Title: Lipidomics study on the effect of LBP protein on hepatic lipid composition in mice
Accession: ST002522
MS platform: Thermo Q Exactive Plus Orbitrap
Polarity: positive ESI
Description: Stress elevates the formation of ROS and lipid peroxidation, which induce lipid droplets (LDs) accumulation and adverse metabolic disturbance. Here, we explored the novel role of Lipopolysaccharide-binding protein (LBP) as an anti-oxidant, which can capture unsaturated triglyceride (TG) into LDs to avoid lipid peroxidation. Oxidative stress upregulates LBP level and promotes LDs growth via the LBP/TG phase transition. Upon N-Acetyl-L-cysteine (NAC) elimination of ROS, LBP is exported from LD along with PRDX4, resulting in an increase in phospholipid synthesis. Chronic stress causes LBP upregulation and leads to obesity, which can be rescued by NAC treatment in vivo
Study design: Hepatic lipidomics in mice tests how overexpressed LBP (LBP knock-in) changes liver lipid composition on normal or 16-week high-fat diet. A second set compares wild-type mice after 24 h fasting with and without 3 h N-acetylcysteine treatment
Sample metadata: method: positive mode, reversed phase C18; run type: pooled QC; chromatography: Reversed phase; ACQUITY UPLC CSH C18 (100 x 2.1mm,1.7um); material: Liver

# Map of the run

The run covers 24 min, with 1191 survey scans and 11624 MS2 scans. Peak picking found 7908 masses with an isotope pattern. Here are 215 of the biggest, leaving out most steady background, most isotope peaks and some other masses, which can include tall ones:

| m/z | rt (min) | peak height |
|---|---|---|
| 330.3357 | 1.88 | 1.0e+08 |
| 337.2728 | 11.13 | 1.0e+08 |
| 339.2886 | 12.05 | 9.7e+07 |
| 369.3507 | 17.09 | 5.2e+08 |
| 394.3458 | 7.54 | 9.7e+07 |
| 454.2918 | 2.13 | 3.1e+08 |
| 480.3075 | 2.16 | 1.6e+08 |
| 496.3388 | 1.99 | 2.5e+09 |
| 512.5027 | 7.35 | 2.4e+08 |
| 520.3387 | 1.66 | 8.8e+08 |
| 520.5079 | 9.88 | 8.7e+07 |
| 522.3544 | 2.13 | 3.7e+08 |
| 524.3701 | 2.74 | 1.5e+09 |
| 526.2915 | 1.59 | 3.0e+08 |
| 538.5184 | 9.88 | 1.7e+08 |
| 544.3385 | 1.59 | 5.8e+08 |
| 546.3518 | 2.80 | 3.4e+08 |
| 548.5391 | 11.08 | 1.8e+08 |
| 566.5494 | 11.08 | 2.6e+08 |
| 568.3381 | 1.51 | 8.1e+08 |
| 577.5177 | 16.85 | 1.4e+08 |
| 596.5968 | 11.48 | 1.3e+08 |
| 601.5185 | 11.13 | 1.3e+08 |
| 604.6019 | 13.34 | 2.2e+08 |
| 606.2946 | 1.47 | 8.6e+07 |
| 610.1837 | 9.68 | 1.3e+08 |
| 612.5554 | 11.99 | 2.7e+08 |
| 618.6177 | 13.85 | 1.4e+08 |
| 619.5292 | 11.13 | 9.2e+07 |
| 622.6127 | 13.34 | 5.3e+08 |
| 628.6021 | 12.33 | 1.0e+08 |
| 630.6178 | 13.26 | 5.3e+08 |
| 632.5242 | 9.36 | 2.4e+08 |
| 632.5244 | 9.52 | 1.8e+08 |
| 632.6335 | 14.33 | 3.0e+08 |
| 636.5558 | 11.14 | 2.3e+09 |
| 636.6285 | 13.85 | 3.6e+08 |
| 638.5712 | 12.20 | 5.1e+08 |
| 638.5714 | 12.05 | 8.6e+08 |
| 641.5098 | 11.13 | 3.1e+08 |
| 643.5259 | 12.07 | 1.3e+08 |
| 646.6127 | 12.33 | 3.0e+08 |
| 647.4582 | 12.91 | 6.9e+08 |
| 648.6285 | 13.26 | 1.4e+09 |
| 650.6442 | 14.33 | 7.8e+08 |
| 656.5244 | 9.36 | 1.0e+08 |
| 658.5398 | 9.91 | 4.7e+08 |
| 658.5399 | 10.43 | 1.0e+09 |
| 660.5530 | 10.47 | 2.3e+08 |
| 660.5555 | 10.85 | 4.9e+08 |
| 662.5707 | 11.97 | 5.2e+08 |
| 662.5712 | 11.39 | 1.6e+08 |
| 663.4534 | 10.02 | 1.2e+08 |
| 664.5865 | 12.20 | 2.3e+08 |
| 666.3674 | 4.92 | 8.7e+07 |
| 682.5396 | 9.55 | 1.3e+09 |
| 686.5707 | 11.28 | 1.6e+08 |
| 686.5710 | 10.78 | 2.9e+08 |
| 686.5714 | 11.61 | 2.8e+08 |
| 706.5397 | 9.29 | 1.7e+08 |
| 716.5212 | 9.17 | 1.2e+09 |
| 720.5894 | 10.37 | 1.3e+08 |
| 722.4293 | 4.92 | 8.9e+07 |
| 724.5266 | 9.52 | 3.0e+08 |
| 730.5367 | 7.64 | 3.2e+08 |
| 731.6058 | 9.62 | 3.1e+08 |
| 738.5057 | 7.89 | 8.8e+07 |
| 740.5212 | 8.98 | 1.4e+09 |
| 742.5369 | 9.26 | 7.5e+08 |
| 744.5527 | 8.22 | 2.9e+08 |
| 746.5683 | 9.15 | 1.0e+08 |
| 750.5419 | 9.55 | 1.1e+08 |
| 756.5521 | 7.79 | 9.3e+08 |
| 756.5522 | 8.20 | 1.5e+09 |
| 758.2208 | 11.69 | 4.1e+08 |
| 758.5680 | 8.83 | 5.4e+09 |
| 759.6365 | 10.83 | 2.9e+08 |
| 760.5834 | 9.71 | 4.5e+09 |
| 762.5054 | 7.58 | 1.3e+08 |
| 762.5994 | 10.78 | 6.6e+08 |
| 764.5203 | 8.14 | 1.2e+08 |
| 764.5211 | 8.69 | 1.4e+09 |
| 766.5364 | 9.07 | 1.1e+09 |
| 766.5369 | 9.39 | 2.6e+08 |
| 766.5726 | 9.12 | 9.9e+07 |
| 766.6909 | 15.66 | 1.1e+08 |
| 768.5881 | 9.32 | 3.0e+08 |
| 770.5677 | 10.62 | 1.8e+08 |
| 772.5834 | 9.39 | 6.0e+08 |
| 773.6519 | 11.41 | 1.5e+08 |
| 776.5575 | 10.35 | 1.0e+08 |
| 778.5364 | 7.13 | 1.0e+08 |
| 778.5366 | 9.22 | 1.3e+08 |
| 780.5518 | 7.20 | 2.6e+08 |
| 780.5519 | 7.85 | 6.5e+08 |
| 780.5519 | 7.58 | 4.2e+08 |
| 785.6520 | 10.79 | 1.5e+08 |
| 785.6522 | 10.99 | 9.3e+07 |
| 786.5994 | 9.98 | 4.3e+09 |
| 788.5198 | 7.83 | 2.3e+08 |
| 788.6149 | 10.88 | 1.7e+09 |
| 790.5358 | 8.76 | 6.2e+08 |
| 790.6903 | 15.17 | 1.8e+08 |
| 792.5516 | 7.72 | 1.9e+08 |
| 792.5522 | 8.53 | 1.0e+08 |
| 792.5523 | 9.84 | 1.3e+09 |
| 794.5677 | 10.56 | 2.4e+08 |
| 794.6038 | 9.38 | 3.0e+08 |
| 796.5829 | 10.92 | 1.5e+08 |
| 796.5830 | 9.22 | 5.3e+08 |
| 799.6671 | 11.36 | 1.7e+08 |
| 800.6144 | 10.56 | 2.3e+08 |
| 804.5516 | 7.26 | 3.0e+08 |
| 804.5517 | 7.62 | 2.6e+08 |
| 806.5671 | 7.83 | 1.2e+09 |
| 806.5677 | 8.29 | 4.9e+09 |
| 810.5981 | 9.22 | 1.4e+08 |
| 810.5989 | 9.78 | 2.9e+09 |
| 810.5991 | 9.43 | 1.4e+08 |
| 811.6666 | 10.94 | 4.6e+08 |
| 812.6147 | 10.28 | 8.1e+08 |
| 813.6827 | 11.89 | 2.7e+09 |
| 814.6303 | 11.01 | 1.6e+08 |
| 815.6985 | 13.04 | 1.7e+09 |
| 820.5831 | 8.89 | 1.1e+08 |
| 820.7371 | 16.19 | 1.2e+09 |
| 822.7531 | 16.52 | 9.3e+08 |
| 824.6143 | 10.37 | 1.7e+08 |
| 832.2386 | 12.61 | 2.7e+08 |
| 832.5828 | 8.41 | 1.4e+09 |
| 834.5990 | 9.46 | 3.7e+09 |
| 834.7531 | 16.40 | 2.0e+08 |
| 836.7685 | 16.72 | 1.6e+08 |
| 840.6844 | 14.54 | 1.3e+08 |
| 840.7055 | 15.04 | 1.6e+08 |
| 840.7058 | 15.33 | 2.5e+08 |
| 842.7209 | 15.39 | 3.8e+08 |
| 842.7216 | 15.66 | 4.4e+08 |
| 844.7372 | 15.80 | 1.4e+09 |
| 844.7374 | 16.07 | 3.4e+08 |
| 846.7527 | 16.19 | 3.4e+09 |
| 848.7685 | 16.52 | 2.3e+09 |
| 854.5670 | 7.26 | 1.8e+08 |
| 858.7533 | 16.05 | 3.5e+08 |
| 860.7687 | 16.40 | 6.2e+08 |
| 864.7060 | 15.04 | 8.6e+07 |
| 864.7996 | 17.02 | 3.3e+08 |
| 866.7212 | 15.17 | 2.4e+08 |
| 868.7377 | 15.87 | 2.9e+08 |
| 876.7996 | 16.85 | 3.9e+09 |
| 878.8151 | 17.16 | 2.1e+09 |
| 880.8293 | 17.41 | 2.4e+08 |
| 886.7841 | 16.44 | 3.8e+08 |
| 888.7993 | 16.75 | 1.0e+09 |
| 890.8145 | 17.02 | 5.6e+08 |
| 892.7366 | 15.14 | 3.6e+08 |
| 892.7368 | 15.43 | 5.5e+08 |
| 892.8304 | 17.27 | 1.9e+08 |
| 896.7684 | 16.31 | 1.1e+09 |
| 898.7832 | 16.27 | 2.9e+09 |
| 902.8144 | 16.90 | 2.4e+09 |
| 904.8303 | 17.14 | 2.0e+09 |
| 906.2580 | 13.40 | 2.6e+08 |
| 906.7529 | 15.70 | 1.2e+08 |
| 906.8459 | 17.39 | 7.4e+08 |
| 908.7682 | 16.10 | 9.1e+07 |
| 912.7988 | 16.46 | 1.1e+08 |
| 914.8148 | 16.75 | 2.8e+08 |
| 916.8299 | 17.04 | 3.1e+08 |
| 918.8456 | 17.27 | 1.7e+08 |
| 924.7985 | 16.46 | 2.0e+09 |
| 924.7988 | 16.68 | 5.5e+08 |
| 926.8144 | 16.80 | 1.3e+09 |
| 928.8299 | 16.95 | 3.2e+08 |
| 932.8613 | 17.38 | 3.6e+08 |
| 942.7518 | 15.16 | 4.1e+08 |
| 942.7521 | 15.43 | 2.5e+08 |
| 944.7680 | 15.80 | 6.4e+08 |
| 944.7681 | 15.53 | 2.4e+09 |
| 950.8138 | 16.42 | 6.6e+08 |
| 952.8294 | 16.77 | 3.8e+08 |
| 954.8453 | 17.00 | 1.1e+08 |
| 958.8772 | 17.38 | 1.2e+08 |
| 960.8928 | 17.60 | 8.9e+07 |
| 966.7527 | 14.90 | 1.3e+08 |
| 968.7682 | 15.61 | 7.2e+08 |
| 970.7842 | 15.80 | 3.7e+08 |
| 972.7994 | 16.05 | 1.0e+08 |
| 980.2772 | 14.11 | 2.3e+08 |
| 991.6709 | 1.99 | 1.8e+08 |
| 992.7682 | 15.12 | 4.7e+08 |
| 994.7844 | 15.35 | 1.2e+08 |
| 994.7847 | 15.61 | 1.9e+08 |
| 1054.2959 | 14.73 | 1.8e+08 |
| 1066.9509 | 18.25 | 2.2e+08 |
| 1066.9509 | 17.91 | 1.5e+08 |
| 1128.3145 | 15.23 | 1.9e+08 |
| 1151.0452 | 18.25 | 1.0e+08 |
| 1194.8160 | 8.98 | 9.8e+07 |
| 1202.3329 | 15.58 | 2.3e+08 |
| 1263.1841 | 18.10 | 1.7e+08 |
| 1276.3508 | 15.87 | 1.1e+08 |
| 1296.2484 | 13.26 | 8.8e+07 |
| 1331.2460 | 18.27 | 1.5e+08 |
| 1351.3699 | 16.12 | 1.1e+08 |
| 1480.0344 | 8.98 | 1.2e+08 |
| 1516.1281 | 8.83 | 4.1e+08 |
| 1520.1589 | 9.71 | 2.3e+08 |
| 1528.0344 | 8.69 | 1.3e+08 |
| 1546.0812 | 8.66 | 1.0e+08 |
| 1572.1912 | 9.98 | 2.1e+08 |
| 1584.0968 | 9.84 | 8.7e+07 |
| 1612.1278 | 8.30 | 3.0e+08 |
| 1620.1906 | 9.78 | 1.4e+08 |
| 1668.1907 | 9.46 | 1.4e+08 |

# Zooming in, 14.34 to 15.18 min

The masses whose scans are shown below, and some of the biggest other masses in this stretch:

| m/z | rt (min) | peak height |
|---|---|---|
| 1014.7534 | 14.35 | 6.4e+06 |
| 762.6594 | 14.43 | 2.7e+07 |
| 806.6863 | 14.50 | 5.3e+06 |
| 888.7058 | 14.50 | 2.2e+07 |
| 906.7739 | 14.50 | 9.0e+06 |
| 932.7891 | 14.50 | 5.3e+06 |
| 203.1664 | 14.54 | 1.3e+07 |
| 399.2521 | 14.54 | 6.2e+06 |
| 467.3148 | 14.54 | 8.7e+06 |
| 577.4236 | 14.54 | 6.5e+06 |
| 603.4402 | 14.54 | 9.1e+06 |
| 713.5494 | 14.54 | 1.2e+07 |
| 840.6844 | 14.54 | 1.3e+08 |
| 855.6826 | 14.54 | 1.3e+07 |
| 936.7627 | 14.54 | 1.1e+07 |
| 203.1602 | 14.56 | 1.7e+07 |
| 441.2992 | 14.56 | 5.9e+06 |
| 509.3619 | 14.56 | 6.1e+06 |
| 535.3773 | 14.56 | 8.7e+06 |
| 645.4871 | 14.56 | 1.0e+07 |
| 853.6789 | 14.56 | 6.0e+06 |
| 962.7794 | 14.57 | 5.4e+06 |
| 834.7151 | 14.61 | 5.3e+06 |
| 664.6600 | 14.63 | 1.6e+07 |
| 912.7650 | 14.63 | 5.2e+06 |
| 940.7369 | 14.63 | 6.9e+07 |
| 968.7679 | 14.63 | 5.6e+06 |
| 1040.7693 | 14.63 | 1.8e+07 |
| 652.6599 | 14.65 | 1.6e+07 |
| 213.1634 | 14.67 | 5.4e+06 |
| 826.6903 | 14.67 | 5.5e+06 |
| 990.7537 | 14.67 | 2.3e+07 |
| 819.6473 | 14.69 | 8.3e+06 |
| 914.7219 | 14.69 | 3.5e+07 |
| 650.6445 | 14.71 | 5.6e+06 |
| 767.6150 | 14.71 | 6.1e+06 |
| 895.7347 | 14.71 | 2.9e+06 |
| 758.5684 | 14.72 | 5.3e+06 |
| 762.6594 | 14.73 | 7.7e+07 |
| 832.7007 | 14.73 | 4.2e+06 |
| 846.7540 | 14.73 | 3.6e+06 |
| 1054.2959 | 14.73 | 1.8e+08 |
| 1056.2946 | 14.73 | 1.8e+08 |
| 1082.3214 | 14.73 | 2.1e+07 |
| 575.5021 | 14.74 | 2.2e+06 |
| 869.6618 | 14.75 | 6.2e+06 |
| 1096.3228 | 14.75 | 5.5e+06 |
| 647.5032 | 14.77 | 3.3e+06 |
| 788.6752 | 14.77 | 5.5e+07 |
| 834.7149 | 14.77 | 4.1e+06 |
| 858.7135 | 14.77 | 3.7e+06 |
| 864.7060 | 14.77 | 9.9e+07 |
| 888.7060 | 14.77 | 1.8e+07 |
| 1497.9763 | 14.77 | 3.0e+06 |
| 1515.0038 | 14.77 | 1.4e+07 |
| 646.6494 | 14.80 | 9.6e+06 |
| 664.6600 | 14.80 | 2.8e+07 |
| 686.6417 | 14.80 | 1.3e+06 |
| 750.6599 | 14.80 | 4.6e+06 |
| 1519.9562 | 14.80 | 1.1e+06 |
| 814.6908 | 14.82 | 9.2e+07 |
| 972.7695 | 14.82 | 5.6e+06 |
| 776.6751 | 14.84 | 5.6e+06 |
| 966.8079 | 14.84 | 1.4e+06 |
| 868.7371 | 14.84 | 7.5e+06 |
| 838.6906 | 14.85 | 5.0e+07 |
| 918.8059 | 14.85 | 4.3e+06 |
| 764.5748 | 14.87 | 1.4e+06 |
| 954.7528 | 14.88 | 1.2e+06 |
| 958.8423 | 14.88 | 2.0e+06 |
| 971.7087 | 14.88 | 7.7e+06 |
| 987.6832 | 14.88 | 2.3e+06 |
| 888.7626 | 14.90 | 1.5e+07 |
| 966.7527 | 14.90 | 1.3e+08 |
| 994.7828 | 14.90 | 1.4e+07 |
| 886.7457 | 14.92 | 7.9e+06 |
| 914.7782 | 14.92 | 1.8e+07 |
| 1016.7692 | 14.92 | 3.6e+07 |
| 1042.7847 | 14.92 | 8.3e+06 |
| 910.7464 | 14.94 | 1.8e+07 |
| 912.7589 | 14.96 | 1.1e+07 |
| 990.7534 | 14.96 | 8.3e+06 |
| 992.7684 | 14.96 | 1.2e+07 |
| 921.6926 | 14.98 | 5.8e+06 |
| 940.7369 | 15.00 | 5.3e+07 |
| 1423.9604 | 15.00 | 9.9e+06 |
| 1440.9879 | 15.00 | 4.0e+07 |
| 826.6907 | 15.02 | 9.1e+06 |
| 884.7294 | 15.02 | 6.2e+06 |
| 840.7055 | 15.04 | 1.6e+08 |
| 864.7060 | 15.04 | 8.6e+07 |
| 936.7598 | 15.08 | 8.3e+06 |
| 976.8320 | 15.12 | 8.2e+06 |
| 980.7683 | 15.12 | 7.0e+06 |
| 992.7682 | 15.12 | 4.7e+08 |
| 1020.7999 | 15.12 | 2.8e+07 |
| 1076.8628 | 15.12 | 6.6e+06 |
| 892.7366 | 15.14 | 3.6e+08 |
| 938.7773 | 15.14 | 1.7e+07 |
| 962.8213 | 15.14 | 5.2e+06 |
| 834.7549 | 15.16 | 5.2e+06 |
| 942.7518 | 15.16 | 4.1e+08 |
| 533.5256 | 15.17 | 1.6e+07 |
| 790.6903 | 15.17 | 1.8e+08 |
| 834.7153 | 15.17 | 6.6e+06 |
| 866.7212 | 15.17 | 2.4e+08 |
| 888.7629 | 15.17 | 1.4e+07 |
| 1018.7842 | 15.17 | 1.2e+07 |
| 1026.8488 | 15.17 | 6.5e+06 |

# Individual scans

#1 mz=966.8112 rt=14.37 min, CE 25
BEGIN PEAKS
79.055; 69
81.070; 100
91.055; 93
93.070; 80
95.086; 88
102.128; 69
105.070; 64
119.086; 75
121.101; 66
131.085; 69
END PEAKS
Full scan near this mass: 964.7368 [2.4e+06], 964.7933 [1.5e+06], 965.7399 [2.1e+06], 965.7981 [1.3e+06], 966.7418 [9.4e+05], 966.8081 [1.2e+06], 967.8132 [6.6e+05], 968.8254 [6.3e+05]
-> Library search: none. Formula: undetermined. Fragments with one fitting formula: 131.085 C10H11+, 121.101 C9H13+, 119.086 C9H11+, 105.070 C8H9+, 102.128 C6H16N+, 95.086 C7H11+, 93.070 C7H9+, 91.055 C7H7+, 81.070 C6H9+, 79.055 C6H7+.

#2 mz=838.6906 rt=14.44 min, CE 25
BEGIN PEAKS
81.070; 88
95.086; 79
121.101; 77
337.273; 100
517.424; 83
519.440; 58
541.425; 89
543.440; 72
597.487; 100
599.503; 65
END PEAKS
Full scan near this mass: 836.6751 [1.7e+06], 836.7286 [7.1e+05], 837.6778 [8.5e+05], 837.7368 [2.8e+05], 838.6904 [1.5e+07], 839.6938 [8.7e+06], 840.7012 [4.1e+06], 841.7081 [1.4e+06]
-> Lipid: TG 50:7 (C53H88O6, [M+NH4]+).
Peaks:
- 81.070 C6H9+
- 95.086 C7H11+
- 121.101 C9H13+
- 517.424 C33H57O4+
- 519.440 C33H59O4+
- 541.425 C35H57O4+
- 543.440 C35H59O4+
- 597.487 C39H65O4+
- 599.503 C39H67O4+

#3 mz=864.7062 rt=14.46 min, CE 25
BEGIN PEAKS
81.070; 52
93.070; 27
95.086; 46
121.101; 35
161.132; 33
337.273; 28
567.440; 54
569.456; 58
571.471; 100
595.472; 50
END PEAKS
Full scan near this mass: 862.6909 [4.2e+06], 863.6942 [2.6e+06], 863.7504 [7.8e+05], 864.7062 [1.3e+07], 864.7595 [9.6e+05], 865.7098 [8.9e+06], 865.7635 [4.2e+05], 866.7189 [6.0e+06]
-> triacylglycerol; TG 52:8; C55H90O6; [M+NH4]+.
Peaks:
- 81.070 C6H9+
- 93.070 C7H9+
- 95.086 C7H11+
- 121.101 C9H13+
- 161.132 C12H17+
- 567.440 C37H59O4+
- 569.456 C37H61O4+
- 571.471 C37H63O4+
- 595.472 C39H63O4+

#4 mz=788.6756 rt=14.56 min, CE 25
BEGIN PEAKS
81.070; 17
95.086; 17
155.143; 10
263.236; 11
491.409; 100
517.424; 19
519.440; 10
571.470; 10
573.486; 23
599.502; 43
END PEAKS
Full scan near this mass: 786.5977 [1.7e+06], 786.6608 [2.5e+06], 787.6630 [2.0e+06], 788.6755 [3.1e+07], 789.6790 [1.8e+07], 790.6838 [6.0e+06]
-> Lipid: TG 46:4 (C49H86O6, [M+NH4]+).
Peaks:
- 81.070 C6H9+
- 95.086 C7H11+
- 155.143 C10H19O+
- 263.236 C18H31O+
- 491.409 C31H55O4+
- 517.424 C33H57O4+
- 519.440 C33H59O4+
- 573.486 C37H65O4+
- 599.502 C39H67O4+

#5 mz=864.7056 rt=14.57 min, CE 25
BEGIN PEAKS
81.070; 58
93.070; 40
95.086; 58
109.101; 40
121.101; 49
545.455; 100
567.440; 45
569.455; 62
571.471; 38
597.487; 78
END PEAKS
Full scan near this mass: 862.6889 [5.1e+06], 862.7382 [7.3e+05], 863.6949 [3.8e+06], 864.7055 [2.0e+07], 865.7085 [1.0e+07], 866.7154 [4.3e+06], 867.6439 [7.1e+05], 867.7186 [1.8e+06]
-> Level 3: TG 52:8 | C55H90O6 | [M+NH4]+.
Peaks:
- 81.070 C6H9+
- 93.070 C7H9+
- 95.086 C7H11+
- 109.101 C8H13+
- 121.101 C9H13+
- 567.440 C37H59O4+
- 571.471 C37H63O4+
- 597.487 C39H65O4+

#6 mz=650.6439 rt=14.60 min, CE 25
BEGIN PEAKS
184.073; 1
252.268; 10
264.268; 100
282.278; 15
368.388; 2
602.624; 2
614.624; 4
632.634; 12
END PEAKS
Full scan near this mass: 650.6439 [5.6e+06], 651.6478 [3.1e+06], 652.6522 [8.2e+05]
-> Lipid: Cer 18:1;O2/24:0 (C42H83NO3, [M+H]+).
Peaks:
- 252.268 C17H34N+
- 264.268 C18H34N+
- 632.634 C42H82NO2+ (loss of H2O)

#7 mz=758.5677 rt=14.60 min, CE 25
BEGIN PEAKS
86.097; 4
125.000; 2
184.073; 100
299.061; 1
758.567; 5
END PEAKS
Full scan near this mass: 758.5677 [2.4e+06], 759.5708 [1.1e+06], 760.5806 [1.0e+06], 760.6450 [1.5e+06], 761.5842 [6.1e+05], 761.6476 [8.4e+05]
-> [M+H]+ of PC 34:2, C42H80NO8P. Estimated probability 0.99.
Peaks:
- 184.073 C5H15NO4P+
- 758.567 C42H81NO8P+ (precursor)

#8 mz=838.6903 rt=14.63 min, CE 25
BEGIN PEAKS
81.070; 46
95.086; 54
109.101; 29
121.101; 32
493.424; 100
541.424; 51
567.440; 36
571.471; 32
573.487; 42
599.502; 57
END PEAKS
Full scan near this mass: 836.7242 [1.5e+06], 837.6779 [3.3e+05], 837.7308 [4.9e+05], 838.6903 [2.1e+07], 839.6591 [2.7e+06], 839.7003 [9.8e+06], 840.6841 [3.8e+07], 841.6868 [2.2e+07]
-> [M+NH4]+ of TG 50:7, C53H88O6 (rule-based lipid annotation).
Peaks:
- 81.070 C6H9+
- 95.086 C7H11+
- 109.101 C8H13+
- 121.101 C9H13+
- 493.424 C31H57O4+
- 541.424 C35H57O4+
- 567.440 C37H59O4+
- 571.471 C37H63O4+
- 573.487 C37H65O4+
- 599.502 C39H67O4+

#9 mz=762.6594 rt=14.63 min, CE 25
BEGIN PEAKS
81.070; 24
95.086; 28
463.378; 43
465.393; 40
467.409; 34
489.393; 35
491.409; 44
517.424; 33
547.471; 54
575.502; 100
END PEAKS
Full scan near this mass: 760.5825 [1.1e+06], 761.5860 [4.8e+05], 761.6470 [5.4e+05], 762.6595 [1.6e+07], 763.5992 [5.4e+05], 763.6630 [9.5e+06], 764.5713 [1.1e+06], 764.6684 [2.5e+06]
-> triacylglycerol; TG 44:3; C47H84O6; [M+NH4]+.
Peaks:
- 81.070 C6H9+
- 95.086 C7H11+
- 463.378 C29H51O4+
- 465.393 C29H53O4+
- 467.409 C29H55O4+
- 489.393 C31H53O4+
- 491.409 C31H55O4+
- 517.424 C33H57O4+
- 547.471 C35H63O4+

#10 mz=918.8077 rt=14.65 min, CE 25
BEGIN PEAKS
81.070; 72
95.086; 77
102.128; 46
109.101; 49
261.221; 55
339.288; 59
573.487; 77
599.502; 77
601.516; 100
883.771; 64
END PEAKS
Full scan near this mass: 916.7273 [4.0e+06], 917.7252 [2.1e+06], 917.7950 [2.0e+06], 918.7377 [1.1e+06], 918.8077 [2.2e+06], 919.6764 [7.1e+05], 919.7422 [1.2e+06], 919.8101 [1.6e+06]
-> Best ion formula, uncertain: C57H108NO7+. Estimated probability 0.86.
Peaks:
- 81.070 C6H9+
- 95.086 C7H11+
- 109.101 C8H13+
- 261.221 C18H29O+
- 573.487 C37H65O4+

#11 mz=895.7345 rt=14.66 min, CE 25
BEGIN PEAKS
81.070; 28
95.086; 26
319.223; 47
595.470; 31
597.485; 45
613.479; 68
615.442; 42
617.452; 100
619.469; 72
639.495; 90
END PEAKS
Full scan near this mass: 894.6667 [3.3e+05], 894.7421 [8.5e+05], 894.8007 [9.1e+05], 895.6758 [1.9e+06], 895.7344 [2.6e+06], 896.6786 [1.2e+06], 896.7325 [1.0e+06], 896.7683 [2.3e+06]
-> The ion is C55H100NaO7+. Estimated probability 0.95. Likely class: Glycerolipids. This scan alone may not settle the call.
Peaks:
- 81.070 C6H9+
- 95.086 C7H11+
- 595.470 C37H64NaO4+
- 597.485 C37H66NaO4+
- 613.479 C37H66NaO5+
- 639.495 C39H68NaO5+

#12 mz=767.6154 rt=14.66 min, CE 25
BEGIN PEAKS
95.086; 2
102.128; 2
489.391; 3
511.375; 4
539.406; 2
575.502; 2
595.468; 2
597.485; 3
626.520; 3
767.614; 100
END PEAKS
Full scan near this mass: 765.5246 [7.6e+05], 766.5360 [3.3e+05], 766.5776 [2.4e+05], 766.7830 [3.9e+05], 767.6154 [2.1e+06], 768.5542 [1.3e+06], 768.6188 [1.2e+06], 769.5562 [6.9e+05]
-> Comes out with scan 9, and together they fit one molecule, C47H84O6, as [M+NH4]+ there and [M+Na]+ here. That would make the ion C47H84NaO6+.
Peaks:
- 95.086 C7H11+
- 489.391 C29H54NaO4+
- 511.375 C31H52NaO4+
- 539.406 C33H56NaO4+
- 597.485 C37H66NaO4+
- 767.614 C47H84NaO6+ (precursor)

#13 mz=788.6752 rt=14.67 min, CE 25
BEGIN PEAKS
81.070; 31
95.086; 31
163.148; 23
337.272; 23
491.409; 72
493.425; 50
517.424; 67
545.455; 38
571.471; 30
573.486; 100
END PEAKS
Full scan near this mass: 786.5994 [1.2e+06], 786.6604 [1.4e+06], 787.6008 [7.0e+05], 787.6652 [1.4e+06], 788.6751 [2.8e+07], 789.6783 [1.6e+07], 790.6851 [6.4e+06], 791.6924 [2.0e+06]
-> [M+NH4]+ of TG 46:4, C49H86O6 (rule-based lipid annotation).
Peaks:
- 81.070 C6H9+
- 95.086 C7H11+
- 163.148 C12H19+
- 491.409 C31H55O4+
- 493.425 C31H57O4+
- 517.424 C33H57O4+
- 545.455 C35H61O4+
- 573.486 C37H65O4+

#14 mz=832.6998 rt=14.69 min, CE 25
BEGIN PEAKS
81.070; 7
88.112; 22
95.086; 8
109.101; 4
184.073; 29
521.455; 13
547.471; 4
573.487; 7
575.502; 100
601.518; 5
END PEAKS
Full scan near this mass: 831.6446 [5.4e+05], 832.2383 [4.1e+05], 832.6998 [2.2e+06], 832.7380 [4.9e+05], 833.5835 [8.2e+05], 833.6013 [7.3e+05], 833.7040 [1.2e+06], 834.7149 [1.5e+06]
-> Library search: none. Formula: undetermined. Fragments with one fitting formula: 95.086 C7H11+, 88.112 C5H14N+, 81.070 C6H9+.

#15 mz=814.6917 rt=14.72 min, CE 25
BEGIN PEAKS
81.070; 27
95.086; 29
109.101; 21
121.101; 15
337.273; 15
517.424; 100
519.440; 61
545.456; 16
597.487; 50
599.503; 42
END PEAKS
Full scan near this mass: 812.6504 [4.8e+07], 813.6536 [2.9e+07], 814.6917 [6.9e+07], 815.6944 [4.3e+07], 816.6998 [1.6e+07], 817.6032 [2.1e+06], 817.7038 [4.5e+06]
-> triacylglycerol; TG 48:5; C51H88O6; [M+NH4]+.
Peaks:
- 81.070 C6H9+
- 95.086 C7H11+
- 109.101 C8H13+
- 121.101 C9H13+
- 517.424 C33H57O4+
- 519.440 C33H59O4+
- 545.456 C35H61O4+
- 597.487 C39H65O4+
- 599.503 C39H67O4+

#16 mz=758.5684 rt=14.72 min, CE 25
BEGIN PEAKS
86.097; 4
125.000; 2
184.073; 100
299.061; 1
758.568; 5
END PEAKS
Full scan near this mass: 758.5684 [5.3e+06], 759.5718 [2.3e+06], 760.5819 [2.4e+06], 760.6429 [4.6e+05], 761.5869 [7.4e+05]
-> [M+H]+ of PC 34:2, C42H80NO8P. Estimated probability 0.99.
Peaks:
- 86.097 C5H12N+
- 184.073 C5H15NO4P+
- 758.568 C42H81NO8P+ (precursor)

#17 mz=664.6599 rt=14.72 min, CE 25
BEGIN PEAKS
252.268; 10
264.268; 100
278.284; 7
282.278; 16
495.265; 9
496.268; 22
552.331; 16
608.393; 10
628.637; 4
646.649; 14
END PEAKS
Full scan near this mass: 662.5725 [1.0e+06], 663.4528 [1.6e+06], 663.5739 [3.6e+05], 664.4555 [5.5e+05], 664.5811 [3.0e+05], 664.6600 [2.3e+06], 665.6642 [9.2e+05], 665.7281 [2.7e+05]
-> [M+H]+ of Cer 18:1;O2/25:0, C43H85NO3 (rule-based lipid annotation). Double-bond positions are not determined.
Peaks:
- 278.284 C19H36N+
- 646.649 C43H84NO2+ (loss of H2O)

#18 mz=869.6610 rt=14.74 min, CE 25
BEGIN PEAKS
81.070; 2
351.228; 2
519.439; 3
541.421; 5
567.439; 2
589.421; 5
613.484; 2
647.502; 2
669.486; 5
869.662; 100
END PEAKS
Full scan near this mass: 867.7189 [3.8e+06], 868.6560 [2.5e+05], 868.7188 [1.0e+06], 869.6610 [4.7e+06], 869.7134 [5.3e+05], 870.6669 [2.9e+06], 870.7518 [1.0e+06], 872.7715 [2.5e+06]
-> This mass peaks at the same time as that of scan 3, and together they fit one molecule, C55H90O6, as [M+NH4]+ there and [M+Na]+ here. So this ion is probably C55H90NaO6+.
Peaks:
- 81.070 C6H9+
- 519.439 C31H60NaO4+
- 567.439 C35H60NaO4+
- 647.502 C41H68NaO4+
- 669.486 C43H66NaO4+
- 869.662 C55H90NaO6+ (precursor)

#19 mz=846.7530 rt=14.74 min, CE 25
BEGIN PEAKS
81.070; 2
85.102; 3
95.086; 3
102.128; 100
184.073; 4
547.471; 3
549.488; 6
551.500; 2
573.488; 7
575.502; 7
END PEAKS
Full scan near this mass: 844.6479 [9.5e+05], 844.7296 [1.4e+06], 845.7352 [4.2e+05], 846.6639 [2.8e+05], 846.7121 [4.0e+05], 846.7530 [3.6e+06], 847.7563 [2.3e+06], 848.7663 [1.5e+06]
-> The ion is C53H100NO6+. Estimated probability 0.98. Likely class: Glycerolipids.
Peaks:
- 549.488 C35H65O4+
- 573.488 C37H65O4+

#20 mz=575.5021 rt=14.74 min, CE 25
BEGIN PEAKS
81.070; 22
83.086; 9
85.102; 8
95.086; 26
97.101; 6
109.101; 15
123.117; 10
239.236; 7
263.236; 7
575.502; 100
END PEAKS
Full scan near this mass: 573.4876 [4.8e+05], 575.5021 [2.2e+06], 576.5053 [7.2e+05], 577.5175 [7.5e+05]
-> Best ion formula, uncertain: C37H67O4+.
Peaks:
- 81.070 C6H9+
- 83.086 C6H11+
- 85.102 C6H13+
- 95.086 C7H11+
- 97.101 C7H13+
- 109.101 C8H13+
- 123.117 C9H15+
- 575.502 C37H67O4+ (precursor)

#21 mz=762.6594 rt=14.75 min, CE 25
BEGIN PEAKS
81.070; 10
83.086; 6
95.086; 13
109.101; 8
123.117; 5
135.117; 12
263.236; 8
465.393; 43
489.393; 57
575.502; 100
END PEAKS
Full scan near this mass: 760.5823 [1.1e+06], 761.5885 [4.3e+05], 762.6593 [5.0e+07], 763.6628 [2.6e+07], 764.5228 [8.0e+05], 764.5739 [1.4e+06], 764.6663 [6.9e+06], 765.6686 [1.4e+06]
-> [M+NH4]+ of TG 44:3, C47H84O6 (rule-based lipid annotation). Sum composition; the individual chains are not resolved.
Peaks:
- 81.070 C6H9+
- 83.086 C6H11+
- 95.086 C7H11+
- 109.101 C8H13+
- 123.117 C9H15+
- 135.117 C10H15+
- 465.393 C29H53O4+
- 489.393 C31H53O4+
- 575.502 C37H67O4+

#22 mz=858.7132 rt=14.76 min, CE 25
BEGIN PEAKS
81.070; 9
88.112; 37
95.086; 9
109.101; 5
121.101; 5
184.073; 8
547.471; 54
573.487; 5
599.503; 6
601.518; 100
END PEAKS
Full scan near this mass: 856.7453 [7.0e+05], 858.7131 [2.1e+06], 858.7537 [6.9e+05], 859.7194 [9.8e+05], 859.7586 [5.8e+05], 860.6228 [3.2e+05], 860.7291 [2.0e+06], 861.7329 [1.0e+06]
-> Best ion formula, uncertain: C53H96NO7+. Estimated probability 0.58.
Peaks:
- 81.070 C6H9+
- 95.086 C7H11+
- 109.101 C8H13+
- 121.101 C9H13+
- 547.471 C35H63O4+
- 573.487 C37H65O4+
- 599.503 C39H67O4+
- 601.518 C39H69O4+

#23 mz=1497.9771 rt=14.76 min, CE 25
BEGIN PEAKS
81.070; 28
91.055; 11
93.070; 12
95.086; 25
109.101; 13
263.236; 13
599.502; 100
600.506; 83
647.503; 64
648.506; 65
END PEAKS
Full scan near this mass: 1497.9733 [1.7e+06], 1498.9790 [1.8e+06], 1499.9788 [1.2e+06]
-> The ion is C85H143O17P2+. Some main peaks are unassigned, so the spectrum may be mixed.

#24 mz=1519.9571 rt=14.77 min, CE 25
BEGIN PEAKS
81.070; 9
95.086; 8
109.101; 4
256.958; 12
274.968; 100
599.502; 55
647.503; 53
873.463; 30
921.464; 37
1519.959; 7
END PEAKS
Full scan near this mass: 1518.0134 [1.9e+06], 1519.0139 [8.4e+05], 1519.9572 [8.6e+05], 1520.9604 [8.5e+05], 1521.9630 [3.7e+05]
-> Appears at about the same time as scan 23, and together they fit one molecule, C85H142O17P2, as [M+H]+ there and [M+Na]+ here. Likely the lipid CL 76:12 (C85H142O17P2, [M+Na]+). Some main peaks are unassigned, so the spectrum may be mixed.

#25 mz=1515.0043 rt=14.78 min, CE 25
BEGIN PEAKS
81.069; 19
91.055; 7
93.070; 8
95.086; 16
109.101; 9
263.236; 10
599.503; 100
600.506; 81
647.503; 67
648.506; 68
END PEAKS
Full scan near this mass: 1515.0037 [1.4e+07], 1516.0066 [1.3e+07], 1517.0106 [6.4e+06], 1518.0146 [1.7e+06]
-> Appears at about the same time as scan 24, and the two masses fit one molecule, C85H142O17P2, as [M+Na]+ there and [M+NH4]+ here. The ion is then C85H146NO17P2+.

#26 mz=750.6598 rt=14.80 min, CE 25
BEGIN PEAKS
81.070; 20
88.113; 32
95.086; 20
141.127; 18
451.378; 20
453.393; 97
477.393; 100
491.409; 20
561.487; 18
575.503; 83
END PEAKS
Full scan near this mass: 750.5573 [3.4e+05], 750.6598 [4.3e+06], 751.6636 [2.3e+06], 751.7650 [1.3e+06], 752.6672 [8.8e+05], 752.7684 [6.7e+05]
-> Best ion formula, uncertain: C46H88NO6+. Estimated probability 0.87. Likely class: Glycerolipids.
Peaks:
- 81.070 C6H9+
- 95.086 C7H11+
- 141.127 C9H17O+
- 451.378 C28H51O4+
- 453.393 C28H53O4+
- 477.393 C30H53O4+
- 491.409 C31H55O4+
- 561.487 C36H65O4+
- 575.503 C37H67O4+

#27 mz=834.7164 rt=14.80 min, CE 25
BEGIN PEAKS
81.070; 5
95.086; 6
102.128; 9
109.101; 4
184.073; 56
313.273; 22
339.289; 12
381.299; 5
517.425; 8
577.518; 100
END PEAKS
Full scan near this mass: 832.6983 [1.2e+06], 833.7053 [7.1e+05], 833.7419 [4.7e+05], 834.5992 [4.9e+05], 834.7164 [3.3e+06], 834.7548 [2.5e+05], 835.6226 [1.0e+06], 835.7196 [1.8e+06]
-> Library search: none. Formula: undetermined. Fragments with one fitting formula: 102.128 C6H16N+, 95.086 C7H11+, 81.070 C6H9+.

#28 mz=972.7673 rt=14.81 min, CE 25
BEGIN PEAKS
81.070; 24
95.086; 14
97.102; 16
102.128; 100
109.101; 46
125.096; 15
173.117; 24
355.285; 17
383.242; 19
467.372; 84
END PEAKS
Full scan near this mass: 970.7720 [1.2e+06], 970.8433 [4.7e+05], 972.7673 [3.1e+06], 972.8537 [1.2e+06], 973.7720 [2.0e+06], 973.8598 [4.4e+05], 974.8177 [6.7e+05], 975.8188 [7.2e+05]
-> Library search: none. Formula: undetermined. Fragments with one fitting formula: 109.101 C8H13+, 102.128 C6H16N+, 97.102 C7H13+, 95.086 C7H11+, 81.070 C6H9+.

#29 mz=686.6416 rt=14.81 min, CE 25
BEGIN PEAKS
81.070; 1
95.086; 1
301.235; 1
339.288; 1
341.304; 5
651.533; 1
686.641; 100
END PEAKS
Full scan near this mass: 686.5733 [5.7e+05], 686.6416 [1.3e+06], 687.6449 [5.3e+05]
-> Comes out with scan 17, and together they fit one molecule, C43H85NO3, as [M+H]+ there and [M+Na]+ here. That would make the ion C43H85NNaO3+.

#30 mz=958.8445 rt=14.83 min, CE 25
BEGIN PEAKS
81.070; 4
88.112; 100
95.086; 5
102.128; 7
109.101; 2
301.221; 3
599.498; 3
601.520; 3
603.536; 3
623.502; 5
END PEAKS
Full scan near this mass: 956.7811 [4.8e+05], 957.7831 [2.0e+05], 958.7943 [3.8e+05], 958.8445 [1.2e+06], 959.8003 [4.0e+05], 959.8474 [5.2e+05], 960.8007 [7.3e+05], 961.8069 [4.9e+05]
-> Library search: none. Formula: undetermined. Fragments with one fitting formula: 102.128 C6H16N+, 88.112 C5H14N+.

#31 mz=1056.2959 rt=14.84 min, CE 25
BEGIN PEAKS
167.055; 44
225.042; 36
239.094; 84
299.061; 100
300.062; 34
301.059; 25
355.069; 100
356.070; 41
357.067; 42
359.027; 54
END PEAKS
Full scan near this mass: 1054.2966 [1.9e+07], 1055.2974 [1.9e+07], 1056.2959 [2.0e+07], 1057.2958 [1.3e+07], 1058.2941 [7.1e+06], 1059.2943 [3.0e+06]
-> Reads as siloxane background ion. Estimated probability 0.95.

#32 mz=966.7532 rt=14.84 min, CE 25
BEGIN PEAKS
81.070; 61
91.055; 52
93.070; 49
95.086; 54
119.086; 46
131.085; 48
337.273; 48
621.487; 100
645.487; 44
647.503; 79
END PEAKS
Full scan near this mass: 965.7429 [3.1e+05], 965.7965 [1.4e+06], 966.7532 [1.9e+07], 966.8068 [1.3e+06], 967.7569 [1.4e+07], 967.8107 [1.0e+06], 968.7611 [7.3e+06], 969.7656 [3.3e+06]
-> [M+NH4]+ of TG 60:13, C63H96O6 (rule-based lipid annotation). Only the total of carbons and double bonds is known.
Peaks:
- 81.070 C6H9+
- 91.055 C7H7+
- 93.070 C7H9+
- 95.086 C7H11+
- 119.086 C9H11+
- 131.085 C10H11+
- 621.487 C41H65O4+
- 645.487 C43H65O4+
- 647.503 C43H67O4+

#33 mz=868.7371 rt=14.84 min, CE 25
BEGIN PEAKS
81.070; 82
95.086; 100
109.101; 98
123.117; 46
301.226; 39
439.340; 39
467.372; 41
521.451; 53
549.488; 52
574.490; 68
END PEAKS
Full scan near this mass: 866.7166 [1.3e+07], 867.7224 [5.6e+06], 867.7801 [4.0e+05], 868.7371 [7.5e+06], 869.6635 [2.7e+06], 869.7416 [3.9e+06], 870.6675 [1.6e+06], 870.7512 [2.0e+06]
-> Best ion formula, uncertain: C55H98NO6+. Estimated probability 0.86. Likely class: Glycerolipids.
Peaks:
- 81.070 C6H9+
- 95.086 C7H11+
- 109.101 C8H13+
- 123.117 C9H15+
- 549.488 C35H65O4+

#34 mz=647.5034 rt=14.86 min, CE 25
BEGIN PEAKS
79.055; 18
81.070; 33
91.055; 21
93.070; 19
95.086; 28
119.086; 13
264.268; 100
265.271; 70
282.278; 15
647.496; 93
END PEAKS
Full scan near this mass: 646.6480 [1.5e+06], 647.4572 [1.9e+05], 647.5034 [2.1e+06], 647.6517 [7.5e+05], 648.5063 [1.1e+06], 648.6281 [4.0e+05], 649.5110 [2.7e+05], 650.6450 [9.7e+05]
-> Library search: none. Formula: undetermined. Fragments with one fitting formula: 119.086 C9H11+, 95.086 C7H11+, 93.070 C7H9+, 91.055 C7H7+, 81.070 C6H9+, 79.055 C6H7+.

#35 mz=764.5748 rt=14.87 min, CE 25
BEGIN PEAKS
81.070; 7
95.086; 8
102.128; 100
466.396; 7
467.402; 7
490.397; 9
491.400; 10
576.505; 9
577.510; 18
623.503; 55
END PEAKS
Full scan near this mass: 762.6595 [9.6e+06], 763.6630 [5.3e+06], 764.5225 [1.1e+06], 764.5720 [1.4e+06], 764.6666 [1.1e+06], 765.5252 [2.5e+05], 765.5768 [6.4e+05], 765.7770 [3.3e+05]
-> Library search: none. Formula: undetermined. Fragments with one fitting formula: 102.128 C6H16N+, 95.086 C7H11+, 81.070 C6H9+. The spectrum may be mixed.

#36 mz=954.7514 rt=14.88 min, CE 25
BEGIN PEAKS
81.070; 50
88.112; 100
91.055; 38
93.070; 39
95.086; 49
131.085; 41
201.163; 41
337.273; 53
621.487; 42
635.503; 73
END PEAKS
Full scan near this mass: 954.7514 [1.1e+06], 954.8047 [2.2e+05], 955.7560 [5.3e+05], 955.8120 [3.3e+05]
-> The ion is C62H100NO6+. Estimated probability 0.99. Likely class: Glycerolipids.
Peaks:
- 81.070 C6H9+
- 91.055 C7H7+
- 93.070 C7H9+
- 95.086 C7H11+
- 131.085 C10H11+
- 201.163 C15H21+
- 337.273 C21H37O3+
- 621.487 C41H65O4+
- 635.503 C42H67O4+

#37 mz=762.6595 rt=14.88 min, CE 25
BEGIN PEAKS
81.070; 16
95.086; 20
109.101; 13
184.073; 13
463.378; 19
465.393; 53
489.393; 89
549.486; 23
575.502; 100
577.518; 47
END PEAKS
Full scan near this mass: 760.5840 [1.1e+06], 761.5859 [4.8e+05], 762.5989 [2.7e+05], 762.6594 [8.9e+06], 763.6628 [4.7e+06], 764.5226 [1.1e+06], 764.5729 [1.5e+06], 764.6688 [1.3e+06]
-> triacylglycerol; TG 44:3; C47H84O6; [M+NH4]+.
Peaks:
- 81.070 C6H9+
- 95.086 C7H11+
- 109.101 C8H13+
- 463.378 C29H51O4+
- 465.393 C29H53O4+
- 489.393 C31H53O4+
- 575.502 C37H67O4+

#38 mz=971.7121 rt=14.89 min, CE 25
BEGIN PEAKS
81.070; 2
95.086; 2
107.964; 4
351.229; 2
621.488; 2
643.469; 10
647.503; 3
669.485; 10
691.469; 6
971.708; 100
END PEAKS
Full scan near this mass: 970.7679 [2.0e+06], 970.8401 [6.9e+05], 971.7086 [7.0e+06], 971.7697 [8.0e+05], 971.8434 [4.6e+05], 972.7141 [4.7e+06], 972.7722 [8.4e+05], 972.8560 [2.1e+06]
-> Elutes with scan 32, and together they fit one molecule, C63H96O6, as [M+NH4]+ there and [M+Na]+ here. That would make the ion C63H96NaO6+.
Peaks:
- 81.070 C6H9+
- 95.086 C7H11+
- 351.229 C22H32NaO2+
- 643.469 C41H64NaO4+
- 669.485 C43H66NaO4+
- 691.469 C45H64NaO4+
- 971.708 C63H96NaO6+ (precursor)

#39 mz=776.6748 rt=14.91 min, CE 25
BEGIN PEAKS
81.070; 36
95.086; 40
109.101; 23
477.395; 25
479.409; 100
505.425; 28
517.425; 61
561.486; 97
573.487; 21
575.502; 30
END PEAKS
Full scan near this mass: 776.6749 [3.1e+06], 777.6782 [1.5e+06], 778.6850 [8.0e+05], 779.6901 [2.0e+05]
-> [M+NH4]+ of TG 45:3, C48H86O6 (rule-based lipid annotation). Only the total of carbons and double bonds is known.
Peaks:
- 81.070 C6H9+
- 95.086 C7H11+
- 109.101 C8H13+
- 477.395 C30H53O4+
- 479.409 C30H55O4+
- 505.425 C32H57O4+
- 517.425 C33H57O4+
- 561.486 C36H65O4+
- 573.487 C37H65O4+
- 575.502 C37H67O4+

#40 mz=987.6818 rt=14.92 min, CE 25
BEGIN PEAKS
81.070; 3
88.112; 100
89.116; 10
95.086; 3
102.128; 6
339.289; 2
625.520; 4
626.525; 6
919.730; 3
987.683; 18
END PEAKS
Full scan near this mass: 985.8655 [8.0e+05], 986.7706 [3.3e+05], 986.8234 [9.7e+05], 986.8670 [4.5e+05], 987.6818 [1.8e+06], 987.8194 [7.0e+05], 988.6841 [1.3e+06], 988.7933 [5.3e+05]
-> Appears at about the same time as scan 32, and the two masses fit one molecule, C63H96O6, as [M+NH4]+ there and [M+K]+ here. The ion is then C63H96KO6+.

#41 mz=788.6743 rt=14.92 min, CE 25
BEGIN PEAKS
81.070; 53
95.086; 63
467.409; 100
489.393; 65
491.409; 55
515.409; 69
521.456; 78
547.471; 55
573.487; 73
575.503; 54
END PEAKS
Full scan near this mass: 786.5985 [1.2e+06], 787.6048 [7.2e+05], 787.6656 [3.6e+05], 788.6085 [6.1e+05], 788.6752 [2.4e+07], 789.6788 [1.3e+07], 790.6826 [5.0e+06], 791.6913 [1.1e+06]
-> [M+NH4]+ of TG 46:4, C49H86O6 (rule-based lipid annotation). Sum composition; the individual chains are not resolved.
Peaks:
- 81.070 C6H9+
- 95.086 C7H11+
- 467.409 C29H55O4+
- 489.393 C31H53O4+
- 491.409 C31H55O4+
- 515.409 C33H55O4+
- 521.456 C33H61O4+
- 547.471 C35H63O4+
- 573.487 C37H65O4+
- 575.503 C37H67O4+

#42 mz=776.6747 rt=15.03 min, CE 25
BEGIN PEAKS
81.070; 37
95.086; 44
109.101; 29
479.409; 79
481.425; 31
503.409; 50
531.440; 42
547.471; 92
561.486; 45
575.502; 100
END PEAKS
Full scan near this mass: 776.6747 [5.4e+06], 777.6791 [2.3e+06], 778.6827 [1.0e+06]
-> Lipid: TG 45:3 (C48H86O6, [M+NH4]+).
Peaks:
- 81.070 C6H9+
- 95.086 C7H11+
- 109.101 C8H13+
- 479.409 C30H55O4+
- 481.425 C30H57O4+
- 503.409 C32H55O4+
- 531.440 C34H59O4+
- 547.471 C35H63O4+
- 575.502 C37H67O4+

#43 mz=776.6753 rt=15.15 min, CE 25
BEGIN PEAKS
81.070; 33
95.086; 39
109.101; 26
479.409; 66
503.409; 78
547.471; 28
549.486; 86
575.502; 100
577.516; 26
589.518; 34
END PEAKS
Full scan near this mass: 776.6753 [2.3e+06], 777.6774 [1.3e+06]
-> Level 3: TG 45:3 | C48H86O6 | [M+NH4]+.
Peaks:
- 81.070 C6H9+
- 95.086 C7H11+
- 109.101 C8H13+
- 479.409 C30H55O4+
- 503.409 C32H55O4+
- 547.471 C35H63O4+
- 589.518 C38H69O4+

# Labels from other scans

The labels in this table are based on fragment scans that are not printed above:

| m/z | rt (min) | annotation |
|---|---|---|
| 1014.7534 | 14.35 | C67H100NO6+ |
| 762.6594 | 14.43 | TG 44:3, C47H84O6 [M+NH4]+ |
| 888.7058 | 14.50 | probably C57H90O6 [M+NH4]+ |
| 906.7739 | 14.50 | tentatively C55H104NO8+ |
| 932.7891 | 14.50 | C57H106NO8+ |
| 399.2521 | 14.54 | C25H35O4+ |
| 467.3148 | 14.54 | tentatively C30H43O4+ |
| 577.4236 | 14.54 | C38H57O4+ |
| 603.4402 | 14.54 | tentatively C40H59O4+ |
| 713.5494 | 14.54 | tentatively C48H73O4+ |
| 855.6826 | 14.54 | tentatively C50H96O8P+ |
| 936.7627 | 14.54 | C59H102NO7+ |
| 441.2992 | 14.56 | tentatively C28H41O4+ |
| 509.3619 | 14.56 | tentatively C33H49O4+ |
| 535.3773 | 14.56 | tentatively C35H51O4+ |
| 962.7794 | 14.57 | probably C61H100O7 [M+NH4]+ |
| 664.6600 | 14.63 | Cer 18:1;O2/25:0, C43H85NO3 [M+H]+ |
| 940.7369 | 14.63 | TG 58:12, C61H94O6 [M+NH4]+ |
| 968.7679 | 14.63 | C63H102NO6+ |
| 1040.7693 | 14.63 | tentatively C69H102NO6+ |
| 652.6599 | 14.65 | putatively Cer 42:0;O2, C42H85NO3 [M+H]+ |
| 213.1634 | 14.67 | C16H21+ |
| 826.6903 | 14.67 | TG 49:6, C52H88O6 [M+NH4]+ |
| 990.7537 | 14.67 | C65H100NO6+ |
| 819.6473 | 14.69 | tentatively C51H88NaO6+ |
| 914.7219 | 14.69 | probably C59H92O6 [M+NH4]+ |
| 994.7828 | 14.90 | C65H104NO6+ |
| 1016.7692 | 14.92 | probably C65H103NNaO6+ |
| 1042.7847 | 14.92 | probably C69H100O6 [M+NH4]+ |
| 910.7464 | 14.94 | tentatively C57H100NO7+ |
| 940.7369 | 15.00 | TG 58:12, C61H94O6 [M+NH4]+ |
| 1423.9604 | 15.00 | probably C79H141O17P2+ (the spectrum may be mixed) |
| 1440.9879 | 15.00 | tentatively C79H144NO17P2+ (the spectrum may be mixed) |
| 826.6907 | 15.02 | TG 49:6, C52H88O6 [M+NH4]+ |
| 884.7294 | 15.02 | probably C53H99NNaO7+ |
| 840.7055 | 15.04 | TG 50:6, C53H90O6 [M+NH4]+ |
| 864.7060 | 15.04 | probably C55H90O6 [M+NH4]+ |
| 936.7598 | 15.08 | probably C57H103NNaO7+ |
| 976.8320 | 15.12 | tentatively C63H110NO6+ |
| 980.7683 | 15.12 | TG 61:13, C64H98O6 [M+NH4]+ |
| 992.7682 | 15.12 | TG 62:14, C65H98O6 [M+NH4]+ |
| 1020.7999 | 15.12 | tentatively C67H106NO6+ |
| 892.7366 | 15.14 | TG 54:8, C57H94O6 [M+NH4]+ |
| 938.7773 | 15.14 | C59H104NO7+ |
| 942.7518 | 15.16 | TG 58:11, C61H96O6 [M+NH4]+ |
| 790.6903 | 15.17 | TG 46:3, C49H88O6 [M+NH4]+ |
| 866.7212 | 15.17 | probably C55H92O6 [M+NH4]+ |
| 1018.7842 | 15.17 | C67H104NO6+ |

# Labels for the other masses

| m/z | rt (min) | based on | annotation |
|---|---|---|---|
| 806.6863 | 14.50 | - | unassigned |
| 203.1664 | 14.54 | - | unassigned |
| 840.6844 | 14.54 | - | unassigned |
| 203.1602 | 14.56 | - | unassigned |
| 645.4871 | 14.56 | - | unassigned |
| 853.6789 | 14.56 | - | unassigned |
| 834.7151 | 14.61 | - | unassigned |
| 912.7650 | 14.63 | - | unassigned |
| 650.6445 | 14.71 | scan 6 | Cer 18:1;O2/24:0, C42H83NO3 [M+H]+ |
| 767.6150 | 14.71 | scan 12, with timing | probably [M+Na]+ of the molecule that gives 762.6594 (TG 44:3) |
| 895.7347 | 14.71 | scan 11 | probably C55H100NaO7+ |
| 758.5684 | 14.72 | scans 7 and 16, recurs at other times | PC 34:2, C42H80NO8P [M+H]+ (perhaps background, or a peak's tail) |
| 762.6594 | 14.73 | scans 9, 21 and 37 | TG 44:3, C47H84O6 [M+NH4]+ |
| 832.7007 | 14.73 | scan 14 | unassigned |
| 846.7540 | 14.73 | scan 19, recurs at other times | C53H100NO6+ (perhaps background, or a peak's tail) |
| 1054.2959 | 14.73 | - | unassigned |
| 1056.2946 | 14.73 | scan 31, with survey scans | probably an isotope peak of 1054.2959 |
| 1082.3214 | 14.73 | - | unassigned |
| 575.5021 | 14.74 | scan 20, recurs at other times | tentatively C37H67O4+ (perhaps background, or a peak's tail) |
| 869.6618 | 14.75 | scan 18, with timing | probably [M+Na]+ of the molecule that gives 864.7060 (TG 52:8) |
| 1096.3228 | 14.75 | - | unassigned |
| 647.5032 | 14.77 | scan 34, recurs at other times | unassigned (perhaps background, or a peak's tail) |
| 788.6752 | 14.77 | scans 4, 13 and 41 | TG 46:4, C49H86O6 [M+NH4]+ |
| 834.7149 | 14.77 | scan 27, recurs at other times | unassigned (perhaps background, or a peak's tail) |
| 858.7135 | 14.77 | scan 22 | tentatively C53H96NO7+ |
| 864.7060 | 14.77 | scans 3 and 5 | TG 52:8, C55H90O6 [M+NH4]+ |
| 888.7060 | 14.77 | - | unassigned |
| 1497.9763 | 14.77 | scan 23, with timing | probably [M+H]+ of the molecule that gives 1519.9562 (likely CL 76:12) |
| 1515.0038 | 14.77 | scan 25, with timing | probably [M+NH4]+ of the molecule that gives 1519.9562 (likely CL 76:12) |
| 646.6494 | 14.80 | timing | probably [M+H-H2O]+ of the molecule that gives 664.6600 (Cer 18:1;O2/25:0) |
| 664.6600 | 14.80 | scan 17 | Cer 18:1;O2/25:0, C43H85NO3 [M+H]+ |
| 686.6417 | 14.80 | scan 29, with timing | probably [M+Na]+ of the molecule that gives 664.6600 (Cer 18:1;O2/25:0) |
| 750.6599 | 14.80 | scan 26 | tentatively C46H88NO6+ |
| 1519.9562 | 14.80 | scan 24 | likely CL 76:12, C85H142O17P2 [M+Na]+ (the spectrum may be mixed) |
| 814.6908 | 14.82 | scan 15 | TG 48:5, C51H88O6 [M+NH4]+ |
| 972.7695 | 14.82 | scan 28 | unassigned |
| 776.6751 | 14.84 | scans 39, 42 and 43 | TG 45:3, C48H86O6 [M+NH4]+ |
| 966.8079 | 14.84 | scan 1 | unassigned |
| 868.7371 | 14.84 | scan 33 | tentatively C55H98NO6+ |
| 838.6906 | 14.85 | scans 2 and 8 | TG 50:7, C53H88O6 [M+NH4]+ |
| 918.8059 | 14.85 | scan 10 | tentatively C57H108NO7+ |
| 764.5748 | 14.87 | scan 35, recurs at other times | unassigned (perhaps background, or a peak's tail) |
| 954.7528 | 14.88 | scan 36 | C62H100NO6+ |
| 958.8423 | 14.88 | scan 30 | unassigned |
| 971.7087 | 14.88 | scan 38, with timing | probably [M+Na]+ of the molecule that gives 966.7527 (TG 60:13) |
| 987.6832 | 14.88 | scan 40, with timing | probably [M+K]+ of the molecule that gives 966.7527 (TG 60:13) |
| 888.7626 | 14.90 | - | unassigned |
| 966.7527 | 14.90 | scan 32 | TG 60:13, C63H96O6 [M+NH4]+ |
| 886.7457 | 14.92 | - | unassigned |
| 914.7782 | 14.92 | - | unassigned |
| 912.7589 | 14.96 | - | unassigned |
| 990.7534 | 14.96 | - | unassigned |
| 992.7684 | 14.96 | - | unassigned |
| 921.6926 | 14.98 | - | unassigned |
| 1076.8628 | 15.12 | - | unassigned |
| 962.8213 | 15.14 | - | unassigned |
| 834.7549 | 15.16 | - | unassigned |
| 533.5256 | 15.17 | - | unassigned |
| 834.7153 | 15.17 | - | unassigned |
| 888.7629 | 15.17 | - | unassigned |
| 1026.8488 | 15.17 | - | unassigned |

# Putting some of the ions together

- At 14.73 min, 2 masses probably come from one molecule, TG 44:3 (C47H84O6): 762.6594 [M+NH4]+ and 767.6150 [M+Na]+.
- At 14.77 min, 2 masses probably come from one molecule, TG 52:8 (C55H90O6): 864.7060 [M+NH4]+ and 869.6618 [M+Na]+.
- At 14.80 min, 3 masses probably come from one molecule, Cer 18:1;O2/25:0 (C43H85NO3): 664.6600 [M+H]+, 686.6417 [M+Na]+ and 646.6494 [M+H-H2O]+.
- At 14.80 min, 3 masses probably come from one molecule, likely CL 76:12 (C85H142O17P2): 1519.9562 [M+Na]+, 1497.9763 [M+H]+ and 1515.0038 [M+NH4]+.
- At 14.90 min, 3 masses probably come from one molecule, TG 60:13 (C63H96O6): 966.7527 [M+NH4]+, 971.7087 [M+Na]+ and 987.6832 [M+K]+.